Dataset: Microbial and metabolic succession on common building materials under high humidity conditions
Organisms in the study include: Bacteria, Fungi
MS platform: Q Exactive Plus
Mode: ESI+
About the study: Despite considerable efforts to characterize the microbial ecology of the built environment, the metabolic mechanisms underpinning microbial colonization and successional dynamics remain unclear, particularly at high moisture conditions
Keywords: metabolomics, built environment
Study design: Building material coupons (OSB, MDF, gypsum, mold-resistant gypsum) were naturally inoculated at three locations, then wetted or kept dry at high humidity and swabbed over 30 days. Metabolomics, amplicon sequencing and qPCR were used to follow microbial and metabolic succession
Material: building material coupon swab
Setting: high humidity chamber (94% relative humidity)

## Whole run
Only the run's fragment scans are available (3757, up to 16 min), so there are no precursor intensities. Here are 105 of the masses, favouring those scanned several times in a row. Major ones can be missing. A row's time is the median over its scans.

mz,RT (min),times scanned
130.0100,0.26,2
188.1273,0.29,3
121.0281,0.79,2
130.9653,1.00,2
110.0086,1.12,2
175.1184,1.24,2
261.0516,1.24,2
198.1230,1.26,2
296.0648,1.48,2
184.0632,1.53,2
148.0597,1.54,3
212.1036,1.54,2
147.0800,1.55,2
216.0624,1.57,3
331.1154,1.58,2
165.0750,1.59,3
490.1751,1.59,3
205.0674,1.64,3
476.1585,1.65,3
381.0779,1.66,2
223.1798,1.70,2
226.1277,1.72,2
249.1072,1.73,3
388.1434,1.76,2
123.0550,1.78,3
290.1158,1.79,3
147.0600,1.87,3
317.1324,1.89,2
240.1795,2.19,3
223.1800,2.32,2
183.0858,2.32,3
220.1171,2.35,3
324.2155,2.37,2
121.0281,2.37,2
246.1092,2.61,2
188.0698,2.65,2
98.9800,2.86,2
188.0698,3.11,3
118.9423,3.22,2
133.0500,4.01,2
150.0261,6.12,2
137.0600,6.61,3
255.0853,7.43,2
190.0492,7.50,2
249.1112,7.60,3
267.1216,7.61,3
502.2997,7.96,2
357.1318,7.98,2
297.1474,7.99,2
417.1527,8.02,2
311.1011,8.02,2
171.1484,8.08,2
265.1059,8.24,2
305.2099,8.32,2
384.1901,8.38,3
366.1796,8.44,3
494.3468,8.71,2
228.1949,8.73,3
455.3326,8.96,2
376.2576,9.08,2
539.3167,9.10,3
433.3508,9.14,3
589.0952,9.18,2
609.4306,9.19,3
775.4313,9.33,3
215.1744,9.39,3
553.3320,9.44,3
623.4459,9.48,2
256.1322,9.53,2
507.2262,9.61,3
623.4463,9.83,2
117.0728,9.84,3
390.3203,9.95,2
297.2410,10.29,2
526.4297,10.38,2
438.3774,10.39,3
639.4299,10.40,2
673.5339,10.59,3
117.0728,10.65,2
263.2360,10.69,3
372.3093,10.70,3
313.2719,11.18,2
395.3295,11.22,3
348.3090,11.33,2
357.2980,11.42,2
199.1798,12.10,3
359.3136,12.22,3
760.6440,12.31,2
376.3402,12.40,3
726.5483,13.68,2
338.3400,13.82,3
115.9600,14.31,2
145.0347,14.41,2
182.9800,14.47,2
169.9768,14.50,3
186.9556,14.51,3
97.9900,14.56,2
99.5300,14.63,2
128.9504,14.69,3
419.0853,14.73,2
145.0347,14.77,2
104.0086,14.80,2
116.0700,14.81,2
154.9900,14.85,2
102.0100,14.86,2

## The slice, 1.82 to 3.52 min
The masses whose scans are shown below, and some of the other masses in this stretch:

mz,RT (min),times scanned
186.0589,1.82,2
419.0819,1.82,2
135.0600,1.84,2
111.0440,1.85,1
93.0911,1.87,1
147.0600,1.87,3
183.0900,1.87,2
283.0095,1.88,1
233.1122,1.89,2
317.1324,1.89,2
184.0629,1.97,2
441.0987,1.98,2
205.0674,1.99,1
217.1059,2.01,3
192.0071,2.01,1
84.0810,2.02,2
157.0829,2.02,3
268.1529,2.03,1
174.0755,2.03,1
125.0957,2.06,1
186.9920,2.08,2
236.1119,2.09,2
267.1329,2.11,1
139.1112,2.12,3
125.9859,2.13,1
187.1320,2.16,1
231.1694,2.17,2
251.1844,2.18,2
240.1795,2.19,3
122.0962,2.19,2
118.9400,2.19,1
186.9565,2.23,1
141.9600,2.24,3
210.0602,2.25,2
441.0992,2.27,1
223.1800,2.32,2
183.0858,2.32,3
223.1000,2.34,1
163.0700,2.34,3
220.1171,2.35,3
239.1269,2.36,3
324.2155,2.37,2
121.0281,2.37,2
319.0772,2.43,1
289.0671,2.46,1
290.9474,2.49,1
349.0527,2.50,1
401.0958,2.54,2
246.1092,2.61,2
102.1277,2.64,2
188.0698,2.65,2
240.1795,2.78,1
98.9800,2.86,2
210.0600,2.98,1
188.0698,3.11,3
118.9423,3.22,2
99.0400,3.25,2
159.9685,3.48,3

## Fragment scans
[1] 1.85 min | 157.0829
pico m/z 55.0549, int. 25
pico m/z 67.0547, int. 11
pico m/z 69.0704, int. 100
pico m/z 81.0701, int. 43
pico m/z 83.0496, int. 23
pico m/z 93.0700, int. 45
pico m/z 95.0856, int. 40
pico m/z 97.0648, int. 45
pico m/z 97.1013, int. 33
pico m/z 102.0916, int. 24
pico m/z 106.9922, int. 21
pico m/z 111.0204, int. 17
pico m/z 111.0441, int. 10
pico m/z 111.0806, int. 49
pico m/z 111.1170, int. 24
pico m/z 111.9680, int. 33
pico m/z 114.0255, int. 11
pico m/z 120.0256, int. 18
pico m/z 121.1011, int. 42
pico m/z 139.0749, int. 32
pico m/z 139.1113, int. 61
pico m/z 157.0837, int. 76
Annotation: Tentative composition C6H14NaO3+. This scan alone may not settle the call.

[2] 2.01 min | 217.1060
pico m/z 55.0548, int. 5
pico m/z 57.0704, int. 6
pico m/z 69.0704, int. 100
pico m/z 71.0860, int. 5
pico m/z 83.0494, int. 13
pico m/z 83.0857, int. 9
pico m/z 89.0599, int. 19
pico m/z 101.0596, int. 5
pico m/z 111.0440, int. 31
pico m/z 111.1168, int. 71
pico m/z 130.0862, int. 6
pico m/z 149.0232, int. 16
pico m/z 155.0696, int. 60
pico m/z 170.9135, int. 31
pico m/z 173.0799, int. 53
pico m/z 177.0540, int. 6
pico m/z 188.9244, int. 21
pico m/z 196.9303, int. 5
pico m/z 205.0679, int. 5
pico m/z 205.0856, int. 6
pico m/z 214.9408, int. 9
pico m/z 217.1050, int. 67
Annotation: Ranked ion formulas (unconfirmed): C10H17O5+ 0.88. If right, neutral C10H16O5, [M+H]+. Assuming C10H17O5+: assigned ions: 173.0799 C8H13O4+, 155.0696 C8H11O3+, 111.1168 C8H15+, 111.0440 C6H7O2+, 101.0596 C5H9O2+, 89.0599 C4H9O2+, 83.0857 C6H11+, 83.0494 C5H7O+, 71.0860 C5H11+, 69.0704 C5H9+, 57.0704 C4H9+, 55.0548 C4H7+. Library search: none.

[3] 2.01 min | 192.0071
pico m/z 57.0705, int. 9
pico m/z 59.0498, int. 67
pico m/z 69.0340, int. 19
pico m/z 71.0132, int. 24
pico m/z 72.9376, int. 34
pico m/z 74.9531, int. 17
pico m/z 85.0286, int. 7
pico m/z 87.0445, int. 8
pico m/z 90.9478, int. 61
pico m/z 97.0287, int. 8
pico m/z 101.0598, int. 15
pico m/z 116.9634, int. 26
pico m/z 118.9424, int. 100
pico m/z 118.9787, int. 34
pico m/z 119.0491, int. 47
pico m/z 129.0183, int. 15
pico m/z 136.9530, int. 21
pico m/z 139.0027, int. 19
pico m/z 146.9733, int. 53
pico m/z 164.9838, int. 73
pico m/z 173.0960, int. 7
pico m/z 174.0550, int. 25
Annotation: Reads as iron adduct ion (FeC5H12O4+). Confidence 0.92.

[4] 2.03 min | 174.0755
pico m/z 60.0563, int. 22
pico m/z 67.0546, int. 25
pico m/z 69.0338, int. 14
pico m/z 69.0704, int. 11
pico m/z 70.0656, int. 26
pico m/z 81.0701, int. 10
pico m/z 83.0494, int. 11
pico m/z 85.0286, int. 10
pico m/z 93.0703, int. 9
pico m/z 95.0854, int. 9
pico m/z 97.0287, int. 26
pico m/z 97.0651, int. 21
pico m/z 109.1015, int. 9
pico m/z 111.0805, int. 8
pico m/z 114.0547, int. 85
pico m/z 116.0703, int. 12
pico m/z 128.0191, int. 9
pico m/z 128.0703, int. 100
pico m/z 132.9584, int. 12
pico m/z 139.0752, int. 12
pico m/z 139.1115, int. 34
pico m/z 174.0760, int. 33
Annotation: Likely formula C7H11NO4 ([M+H]+, ion C7H12NO4+). Confidence 0.84.
Annotated peaks:
  67.0546: C5H7+
  69.0338: C4H5O+
  69.0704: C5H9+
  70.0656: C4H8N+
  81.0701: C6H9+ (loss of CH3NO4)
  83.0494: C5H7O+ (loss of C2H5NO3)
  85.0286: C4H5O2+ (loss of C3H7NO2)
  97.0287: C5H5O2+ (loss of C2H7NO2)
  97.0651: C6H9O+ (loss of CH3NO3)
  114.0547: C5H8NO2+ (loss of C2H4O2)
  116.0703: C5H10NO2+ (loss of C2H2O2)
  128.0703: C6H10NO2+ (loss of CH2O2)
  174.0760: C7H12NO4+ (precursor)

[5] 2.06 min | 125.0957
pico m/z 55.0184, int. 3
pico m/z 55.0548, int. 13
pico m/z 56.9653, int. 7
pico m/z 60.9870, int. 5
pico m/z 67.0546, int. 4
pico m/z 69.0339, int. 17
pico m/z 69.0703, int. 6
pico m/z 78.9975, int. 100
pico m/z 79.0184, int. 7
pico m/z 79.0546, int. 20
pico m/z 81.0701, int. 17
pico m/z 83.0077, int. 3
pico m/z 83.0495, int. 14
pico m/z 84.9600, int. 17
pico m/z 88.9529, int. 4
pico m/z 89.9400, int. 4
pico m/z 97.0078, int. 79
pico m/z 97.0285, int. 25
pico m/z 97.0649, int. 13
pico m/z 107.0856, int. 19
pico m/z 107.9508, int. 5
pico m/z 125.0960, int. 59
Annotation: The ion is C8H13O+. This scan alone may not settle the call. Much of the strong signal is not assigned to this ion.

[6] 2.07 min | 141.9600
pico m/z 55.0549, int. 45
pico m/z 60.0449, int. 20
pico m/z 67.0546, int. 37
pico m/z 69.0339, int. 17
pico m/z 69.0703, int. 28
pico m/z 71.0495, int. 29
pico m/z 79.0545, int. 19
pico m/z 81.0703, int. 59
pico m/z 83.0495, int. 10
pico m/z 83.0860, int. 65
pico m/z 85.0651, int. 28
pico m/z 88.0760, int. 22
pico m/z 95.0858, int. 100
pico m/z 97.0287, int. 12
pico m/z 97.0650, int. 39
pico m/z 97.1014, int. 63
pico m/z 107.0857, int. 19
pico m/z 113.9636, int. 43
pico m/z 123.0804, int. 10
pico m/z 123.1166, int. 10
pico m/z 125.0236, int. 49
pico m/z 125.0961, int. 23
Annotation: No formula scored well. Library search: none.

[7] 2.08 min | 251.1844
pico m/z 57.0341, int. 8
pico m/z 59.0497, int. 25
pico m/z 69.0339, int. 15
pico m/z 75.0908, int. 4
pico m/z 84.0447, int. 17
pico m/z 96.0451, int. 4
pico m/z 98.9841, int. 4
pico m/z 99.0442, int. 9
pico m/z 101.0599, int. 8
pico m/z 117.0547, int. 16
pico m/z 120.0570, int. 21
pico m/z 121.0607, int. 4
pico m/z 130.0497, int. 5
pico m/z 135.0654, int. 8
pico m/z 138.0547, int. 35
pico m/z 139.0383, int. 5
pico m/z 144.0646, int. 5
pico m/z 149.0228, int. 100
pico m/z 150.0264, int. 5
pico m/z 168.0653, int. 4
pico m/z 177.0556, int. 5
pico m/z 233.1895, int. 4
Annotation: By mass alone: 84.0447 C4H6NO+, 59.0497 C3H7O+. Possible markers: 84.0447 (glutamate or glutamine fragment). No formula scored well. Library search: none.

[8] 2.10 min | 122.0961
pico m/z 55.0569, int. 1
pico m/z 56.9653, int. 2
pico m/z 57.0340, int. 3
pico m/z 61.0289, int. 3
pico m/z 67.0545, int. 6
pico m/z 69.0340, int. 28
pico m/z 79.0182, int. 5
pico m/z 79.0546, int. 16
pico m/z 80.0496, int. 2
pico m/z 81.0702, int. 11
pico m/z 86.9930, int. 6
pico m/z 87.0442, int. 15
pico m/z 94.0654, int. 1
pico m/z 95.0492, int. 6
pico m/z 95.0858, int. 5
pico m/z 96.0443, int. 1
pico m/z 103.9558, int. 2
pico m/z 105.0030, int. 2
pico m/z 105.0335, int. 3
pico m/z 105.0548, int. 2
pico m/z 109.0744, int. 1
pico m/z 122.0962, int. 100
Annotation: Tentative composition C8H12N+.

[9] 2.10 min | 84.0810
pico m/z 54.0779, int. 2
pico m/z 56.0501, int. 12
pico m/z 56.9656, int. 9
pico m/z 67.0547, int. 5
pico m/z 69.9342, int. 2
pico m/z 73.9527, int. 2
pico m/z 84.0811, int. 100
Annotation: Likely formula C5H9N ([M+H]+, ion C5H10N+). Confidence 0.83.
Annotated peaks:
  56.0501: C3H6N+ (loss of C2H4)
  67.0547: C5H7+ (loss of NH3)
  84.0811: C5H10N+ (precursor)
Chance of each structure for C5H9N [M+H]+:
  13% Pentanenitrile, CCCCC#N
  9% 1,2,3,6-Tetrahydropyridine, C1=CCNCC1
  7% N-ethylcyclopropen-1-amine, CCNC1=CC1
  6% 2-Methylbutyronitrile, CCC(C)C#N
  5% 2-ethylidenecyclopropan-1-amine, CC=C1CC1N
  60% none of these

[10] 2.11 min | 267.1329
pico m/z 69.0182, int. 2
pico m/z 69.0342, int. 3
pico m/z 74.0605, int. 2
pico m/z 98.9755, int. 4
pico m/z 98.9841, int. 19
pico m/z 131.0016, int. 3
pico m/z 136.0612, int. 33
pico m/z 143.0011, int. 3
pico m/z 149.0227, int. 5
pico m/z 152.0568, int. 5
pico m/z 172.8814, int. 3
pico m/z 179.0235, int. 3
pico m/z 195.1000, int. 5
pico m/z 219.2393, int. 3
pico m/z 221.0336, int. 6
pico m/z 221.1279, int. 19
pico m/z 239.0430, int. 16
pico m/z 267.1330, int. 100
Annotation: Tentative composition C13H19N2O4+. Confidence 0.55.
Annotated peaks:
  69.0342: C4H5O+
  74.0605: C3H8NO+
  136.0612: C4H10NO4+
  149.0227: C8H5O3+
  221.1279: C12H17N2O2+ (loss of CH2O2)
  267.1330: C13H19N2O4+ (precursor)

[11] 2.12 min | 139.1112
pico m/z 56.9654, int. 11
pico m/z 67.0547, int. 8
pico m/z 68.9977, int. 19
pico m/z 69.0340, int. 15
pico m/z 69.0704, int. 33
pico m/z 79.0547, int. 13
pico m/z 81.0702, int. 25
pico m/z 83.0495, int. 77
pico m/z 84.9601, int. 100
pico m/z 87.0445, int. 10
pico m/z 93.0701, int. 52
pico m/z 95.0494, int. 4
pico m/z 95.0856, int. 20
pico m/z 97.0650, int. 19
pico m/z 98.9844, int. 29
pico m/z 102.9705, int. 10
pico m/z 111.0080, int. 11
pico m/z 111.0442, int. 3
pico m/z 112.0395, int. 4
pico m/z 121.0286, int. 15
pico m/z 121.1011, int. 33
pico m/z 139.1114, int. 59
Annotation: The ion is C9H15O+. Confidence 1.00.
Annotated peaks:
  67.0547: C5H7+ (loss of C4H8O)
  69.0340: C4H5O+ (loss of C5H10)
  69.0704: C5H9+ (loss of C4H6O)
  79.0547: C6H7+ (loss of C3H8O)
  81.0702: C6H9+ (loss of C3H6O)
  83.0495: C5H7O+ (loss of C4H8)
  93.0701: C7H9+ (loss of C2H6O)
  95.0494: C6H7O+ (loss of C3H8)
  95.0856: C7H11+ (loss of C2H4O)
  97.0650: C6H9O+ (loss of C3H6)
  121.1011: C9H13+ (loss of H2O)
  139.1114: C9H15O+ (precursor)
Chance of each structure for C9H14O [M+H]+:
  14% Trans,cis-2,6-Nonadienal, CCC=CCCC=CC=O
  5% 7-methyloct-6-en-1-yn-3-ol, C#CC(O)CCC=C(C)C
  5% CC(C)C1C=CC(=O)CC1
  76% none of these

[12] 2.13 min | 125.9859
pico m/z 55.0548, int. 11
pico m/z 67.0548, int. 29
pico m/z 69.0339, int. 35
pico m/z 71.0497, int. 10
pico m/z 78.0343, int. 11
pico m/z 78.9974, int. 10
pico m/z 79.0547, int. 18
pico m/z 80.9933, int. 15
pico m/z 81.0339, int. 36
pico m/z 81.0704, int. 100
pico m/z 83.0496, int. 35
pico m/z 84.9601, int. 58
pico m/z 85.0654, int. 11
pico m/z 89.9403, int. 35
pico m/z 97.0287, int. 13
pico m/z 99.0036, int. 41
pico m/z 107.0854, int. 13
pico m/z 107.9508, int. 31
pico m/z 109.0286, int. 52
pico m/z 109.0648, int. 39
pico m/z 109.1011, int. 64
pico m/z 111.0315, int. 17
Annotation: No formula scored well. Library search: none.

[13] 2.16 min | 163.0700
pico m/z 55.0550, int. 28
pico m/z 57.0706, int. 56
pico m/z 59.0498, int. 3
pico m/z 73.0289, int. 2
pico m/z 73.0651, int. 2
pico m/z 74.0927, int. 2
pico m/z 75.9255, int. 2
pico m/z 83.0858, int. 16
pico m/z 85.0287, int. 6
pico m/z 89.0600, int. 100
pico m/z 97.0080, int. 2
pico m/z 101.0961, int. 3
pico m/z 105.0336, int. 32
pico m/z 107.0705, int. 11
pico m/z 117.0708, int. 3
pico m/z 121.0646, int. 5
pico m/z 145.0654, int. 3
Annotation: By mass alone: 107.0705 C4H11O3+, 89.0600 C4H9O2+, 85.0287 C4H5O2+. Possible markers: 89.0600 (polyethylene glycol unit). No formula scored well. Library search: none.

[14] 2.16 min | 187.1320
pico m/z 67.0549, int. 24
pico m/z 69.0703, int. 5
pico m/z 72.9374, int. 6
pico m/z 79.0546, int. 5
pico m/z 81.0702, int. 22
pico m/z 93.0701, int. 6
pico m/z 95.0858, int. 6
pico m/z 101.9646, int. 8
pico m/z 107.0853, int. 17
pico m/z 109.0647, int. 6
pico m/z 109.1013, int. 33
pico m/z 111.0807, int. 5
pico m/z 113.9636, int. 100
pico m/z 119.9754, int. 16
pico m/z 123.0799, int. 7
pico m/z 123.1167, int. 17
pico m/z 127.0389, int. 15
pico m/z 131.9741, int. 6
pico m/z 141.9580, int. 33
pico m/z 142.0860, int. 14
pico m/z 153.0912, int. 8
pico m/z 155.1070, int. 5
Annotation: Likely formula C10H18O3 ([M+H]+, ion C10H19O3+). Much of the strong signal is not assigned to this ion.

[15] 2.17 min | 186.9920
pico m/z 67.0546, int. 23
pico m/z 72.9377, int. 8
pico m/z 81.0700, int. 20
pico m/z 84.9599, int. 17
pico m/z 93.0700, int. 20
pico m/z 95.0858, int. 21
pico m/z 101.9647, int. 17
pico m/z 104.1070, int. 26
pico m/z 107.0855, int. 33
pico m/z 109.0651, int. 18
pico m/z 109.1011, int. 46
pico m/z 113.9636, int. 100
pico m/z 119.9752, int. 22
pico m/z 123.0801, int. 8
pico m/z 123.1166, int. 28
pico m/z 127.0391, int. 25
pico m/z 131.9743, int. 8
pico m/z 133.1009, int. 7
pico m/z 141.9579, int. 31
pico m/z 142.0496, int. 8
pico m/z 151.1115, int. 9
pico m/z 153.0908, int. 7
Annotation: Reads as inorganic or metal-containing ion. Confidence 0.80.

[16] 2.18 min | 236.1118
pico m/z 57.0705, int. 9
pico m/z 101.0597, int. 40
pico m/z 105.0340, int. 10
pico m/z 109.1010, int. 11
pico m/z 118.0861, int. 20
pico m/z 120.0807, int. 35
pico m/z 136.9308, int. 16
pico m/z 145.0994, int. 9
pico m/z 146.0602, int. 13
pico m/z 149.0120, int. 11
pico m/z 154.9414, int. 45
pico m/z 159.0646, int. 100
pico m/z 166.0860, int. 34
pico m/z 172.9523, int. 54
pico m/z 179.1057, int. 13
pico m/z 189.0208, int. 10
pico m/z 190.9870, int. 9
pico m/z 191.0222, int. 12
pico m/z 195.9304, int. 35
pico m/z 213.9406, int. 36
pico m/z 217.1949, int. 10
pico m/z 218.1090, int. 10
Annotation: Tentative composition C9H18NO6+.

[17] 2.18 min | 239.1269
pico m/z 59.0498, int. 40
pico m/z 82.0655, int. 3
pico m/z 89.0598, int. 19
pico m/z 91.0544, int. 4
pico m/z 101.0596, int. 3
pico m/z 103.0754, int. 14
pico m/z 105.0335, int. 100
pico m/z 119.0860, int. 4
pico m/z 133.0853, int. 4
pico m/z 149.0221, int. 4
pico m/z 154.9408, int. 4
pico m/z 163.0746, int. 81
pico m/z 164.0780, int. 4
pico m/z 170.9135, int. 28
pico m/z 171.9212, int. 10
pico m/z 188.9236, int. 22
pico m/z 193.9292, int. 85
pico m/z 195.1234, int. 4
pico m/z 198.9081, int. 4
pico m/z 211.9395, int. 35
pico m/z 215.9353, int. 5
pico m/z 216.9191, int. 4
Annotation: Likely formula C13H18O4 ([M+H]+, ion C13H19O4+). This scan alone may not settle the call. Confidence 0.78.
Annotated peaks:
  59.0498: C3H7O+
  89.0598: C4H9O2+
  103.0754: C5H11O2+
  105.0335: C7H5O+
  163.0746: C10H11O2+ (loss of C3H8O2)
Chance of each structure for C13H18O4 [M+H]+:
  9% 1-(2-hydroxypropoxy)propan-2-yl benzoate, CC(O)COCC(C)OC(=O)c1ccccc1
  3% 2-(2-hydroxypropoxy)propyl benzoate, CC(O)COC(C)COC(=O)c1ccccc1
  88% none of these

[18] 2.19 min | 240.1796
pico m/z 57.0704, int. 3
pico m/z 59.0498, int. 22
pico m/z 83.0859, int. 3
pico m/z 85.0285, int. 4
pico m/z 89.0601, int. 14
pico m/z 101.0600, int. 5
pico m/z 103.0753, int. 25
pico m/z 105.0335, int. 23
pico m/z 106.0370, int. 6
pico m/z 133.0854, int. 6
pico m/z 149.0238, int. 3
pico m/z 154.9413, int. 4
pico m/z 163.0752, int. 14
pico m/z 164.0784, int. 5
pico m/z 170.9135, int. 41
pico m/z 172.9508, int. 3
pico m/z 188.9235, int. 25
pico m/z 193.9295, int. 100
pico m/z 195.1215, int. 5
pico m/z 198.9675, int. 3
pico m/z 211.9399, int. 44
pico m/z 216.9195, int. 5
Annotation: The ion is C10H26NO5+. Much of the strong signal is not assigned to this ion.

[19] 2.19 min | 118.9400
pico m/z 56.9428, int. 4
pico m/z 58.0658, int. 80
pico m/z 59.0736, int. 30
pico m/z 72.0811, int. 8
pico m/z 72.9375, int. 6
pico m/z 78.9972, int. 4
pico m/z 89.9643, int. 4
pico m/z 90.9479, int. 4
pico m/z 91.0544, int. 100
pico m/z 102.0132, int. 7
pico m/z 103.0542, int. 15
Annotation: No formula scored well. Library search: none.

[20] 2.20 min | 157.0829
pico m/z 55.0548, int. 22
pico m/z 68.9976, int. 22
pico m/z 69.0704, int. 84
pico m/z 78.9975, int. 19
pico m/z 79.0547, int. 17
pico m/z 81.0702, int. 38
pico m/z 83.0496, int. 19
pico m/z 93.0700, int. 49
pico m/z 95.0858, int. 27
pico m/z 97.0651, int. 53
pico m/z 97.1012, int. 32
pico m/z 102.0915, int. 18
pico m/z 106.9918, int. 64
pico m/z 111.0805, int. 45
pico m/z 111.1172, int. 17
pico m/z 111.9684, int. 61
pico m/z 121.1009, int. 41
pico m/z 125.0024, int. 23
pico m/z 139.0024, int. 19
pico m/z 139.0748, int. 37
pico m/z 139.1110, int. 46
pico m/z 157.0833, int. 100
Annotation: Tentative composition C6H14NaO3+. This scan alone may not settle the call.

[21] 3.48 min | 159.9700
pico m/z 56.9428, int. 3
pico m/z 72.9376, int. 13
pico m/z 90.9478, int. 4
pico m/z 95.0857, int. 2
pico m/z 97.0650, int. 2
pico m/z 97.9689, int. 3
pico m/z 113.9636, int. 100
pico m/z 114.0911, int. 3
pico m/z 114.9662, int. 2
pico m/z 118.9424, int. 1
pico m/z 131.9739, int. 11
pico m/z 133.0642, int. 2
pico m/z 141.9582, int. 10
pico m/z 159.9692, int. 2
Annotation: Reads as inorganic or metal-containing ion. Confidence 0.80.

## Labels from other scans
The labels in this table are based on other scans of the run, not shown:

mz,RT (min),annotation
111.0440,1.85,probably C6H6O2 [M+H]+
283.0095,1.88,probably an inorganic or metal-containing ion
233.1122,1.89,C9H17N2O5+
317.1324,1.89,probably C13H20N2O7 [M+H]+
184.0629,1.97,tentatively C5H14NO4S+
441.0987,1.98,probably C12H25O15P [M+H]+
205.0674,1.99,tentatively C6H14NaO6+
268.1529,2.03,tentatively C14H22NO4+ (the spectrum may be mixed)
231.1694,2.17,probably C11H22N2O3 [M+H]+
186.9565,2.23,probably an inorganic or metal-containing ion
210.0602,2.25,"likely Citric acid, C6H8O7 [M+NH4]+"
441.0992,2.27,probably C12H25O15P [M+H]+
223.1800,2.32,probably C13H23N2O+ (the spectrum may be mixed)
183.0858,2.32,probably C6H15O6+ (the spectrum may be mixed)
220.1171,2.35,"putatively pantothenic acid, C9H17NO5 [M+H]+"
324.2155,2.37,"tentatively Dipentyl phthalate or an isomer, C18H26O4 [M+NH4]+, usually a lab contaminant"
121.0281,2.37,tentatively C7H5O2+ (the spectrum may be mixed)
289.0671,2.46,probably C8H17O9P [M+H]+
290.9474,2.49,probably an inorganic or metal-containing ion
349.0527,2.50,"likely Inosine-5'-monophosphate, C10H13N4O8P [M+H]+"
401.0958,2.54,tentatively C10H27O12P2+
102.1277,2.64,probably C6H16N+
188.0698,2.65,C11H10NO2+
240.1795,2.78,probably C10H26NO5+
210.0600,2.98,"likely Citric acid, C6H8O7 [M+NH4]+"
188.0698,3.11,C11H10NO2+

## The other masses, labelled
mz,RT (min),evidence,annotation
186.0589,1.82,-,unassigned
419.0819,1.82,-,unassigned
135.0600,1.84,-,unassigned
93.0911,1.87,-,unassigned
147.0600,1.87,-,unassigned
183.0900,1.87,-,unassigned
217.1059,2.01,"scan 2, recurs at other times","unassigned (perhaps background, or a peak's tail)"
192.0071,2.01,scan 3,probably an iron adduct ion
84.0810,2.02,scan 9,probably C5H9N [M+H]+
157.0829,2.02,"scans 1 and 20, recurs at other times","tentatively C6H14NaO3+ (perhaps background, or a peak's tail)"
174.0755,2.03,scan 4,probably C7H11NO4 [M+H]+
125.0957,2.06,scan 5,probably C8H13O+ (the spectrum may be mixed)
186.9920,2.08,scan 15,probably an inorganic or metal-containing ion
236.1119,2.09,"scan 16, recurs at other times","tentatively C9H18NO6+ (perhaps background, or a peak's tail)"
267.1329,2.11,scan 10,tentatively C13H19N2O4+
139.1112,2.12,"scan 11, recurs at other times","C9H15O+ (perhaps background, or a peak's tail)"
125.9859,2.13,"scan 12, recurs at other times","unassigned (perhaps background, or a peak's tail)"
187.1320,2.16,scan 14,probably C10H18O3 [M+H]+ (the spectrum may be mixed)
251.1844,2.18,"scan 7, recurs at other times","unassigned (perhaps background, or a peak's tail)"
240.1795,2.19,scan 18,probably C10H26NO5+ (the spectrum may be mixed)
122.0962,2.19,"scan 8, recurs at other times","tentatively C8H12N+ (perhaps background, or a peak's tail)"
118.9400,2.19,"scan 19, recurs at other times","unassigned (perhaps background, or a peak's tail)"
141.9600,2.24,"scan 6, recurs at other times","unassigned (perhaps background, or a peak's tail)"
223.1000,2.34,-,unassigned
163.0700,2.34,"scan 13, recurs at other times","unassigned (perhaps background, or a peak's tail)"
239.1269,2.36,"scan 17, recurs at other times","probably C13H18O4 [M+H]+ (perhaps background, or a peak's tail)"
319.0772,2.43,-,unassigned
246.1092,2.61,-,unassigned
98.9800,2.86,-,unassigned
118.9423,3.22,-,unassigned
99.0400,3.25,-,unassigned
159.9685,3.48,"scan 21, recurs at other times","probably an inorganic or metal-containing ion (perhaps background, or a peak's tail)"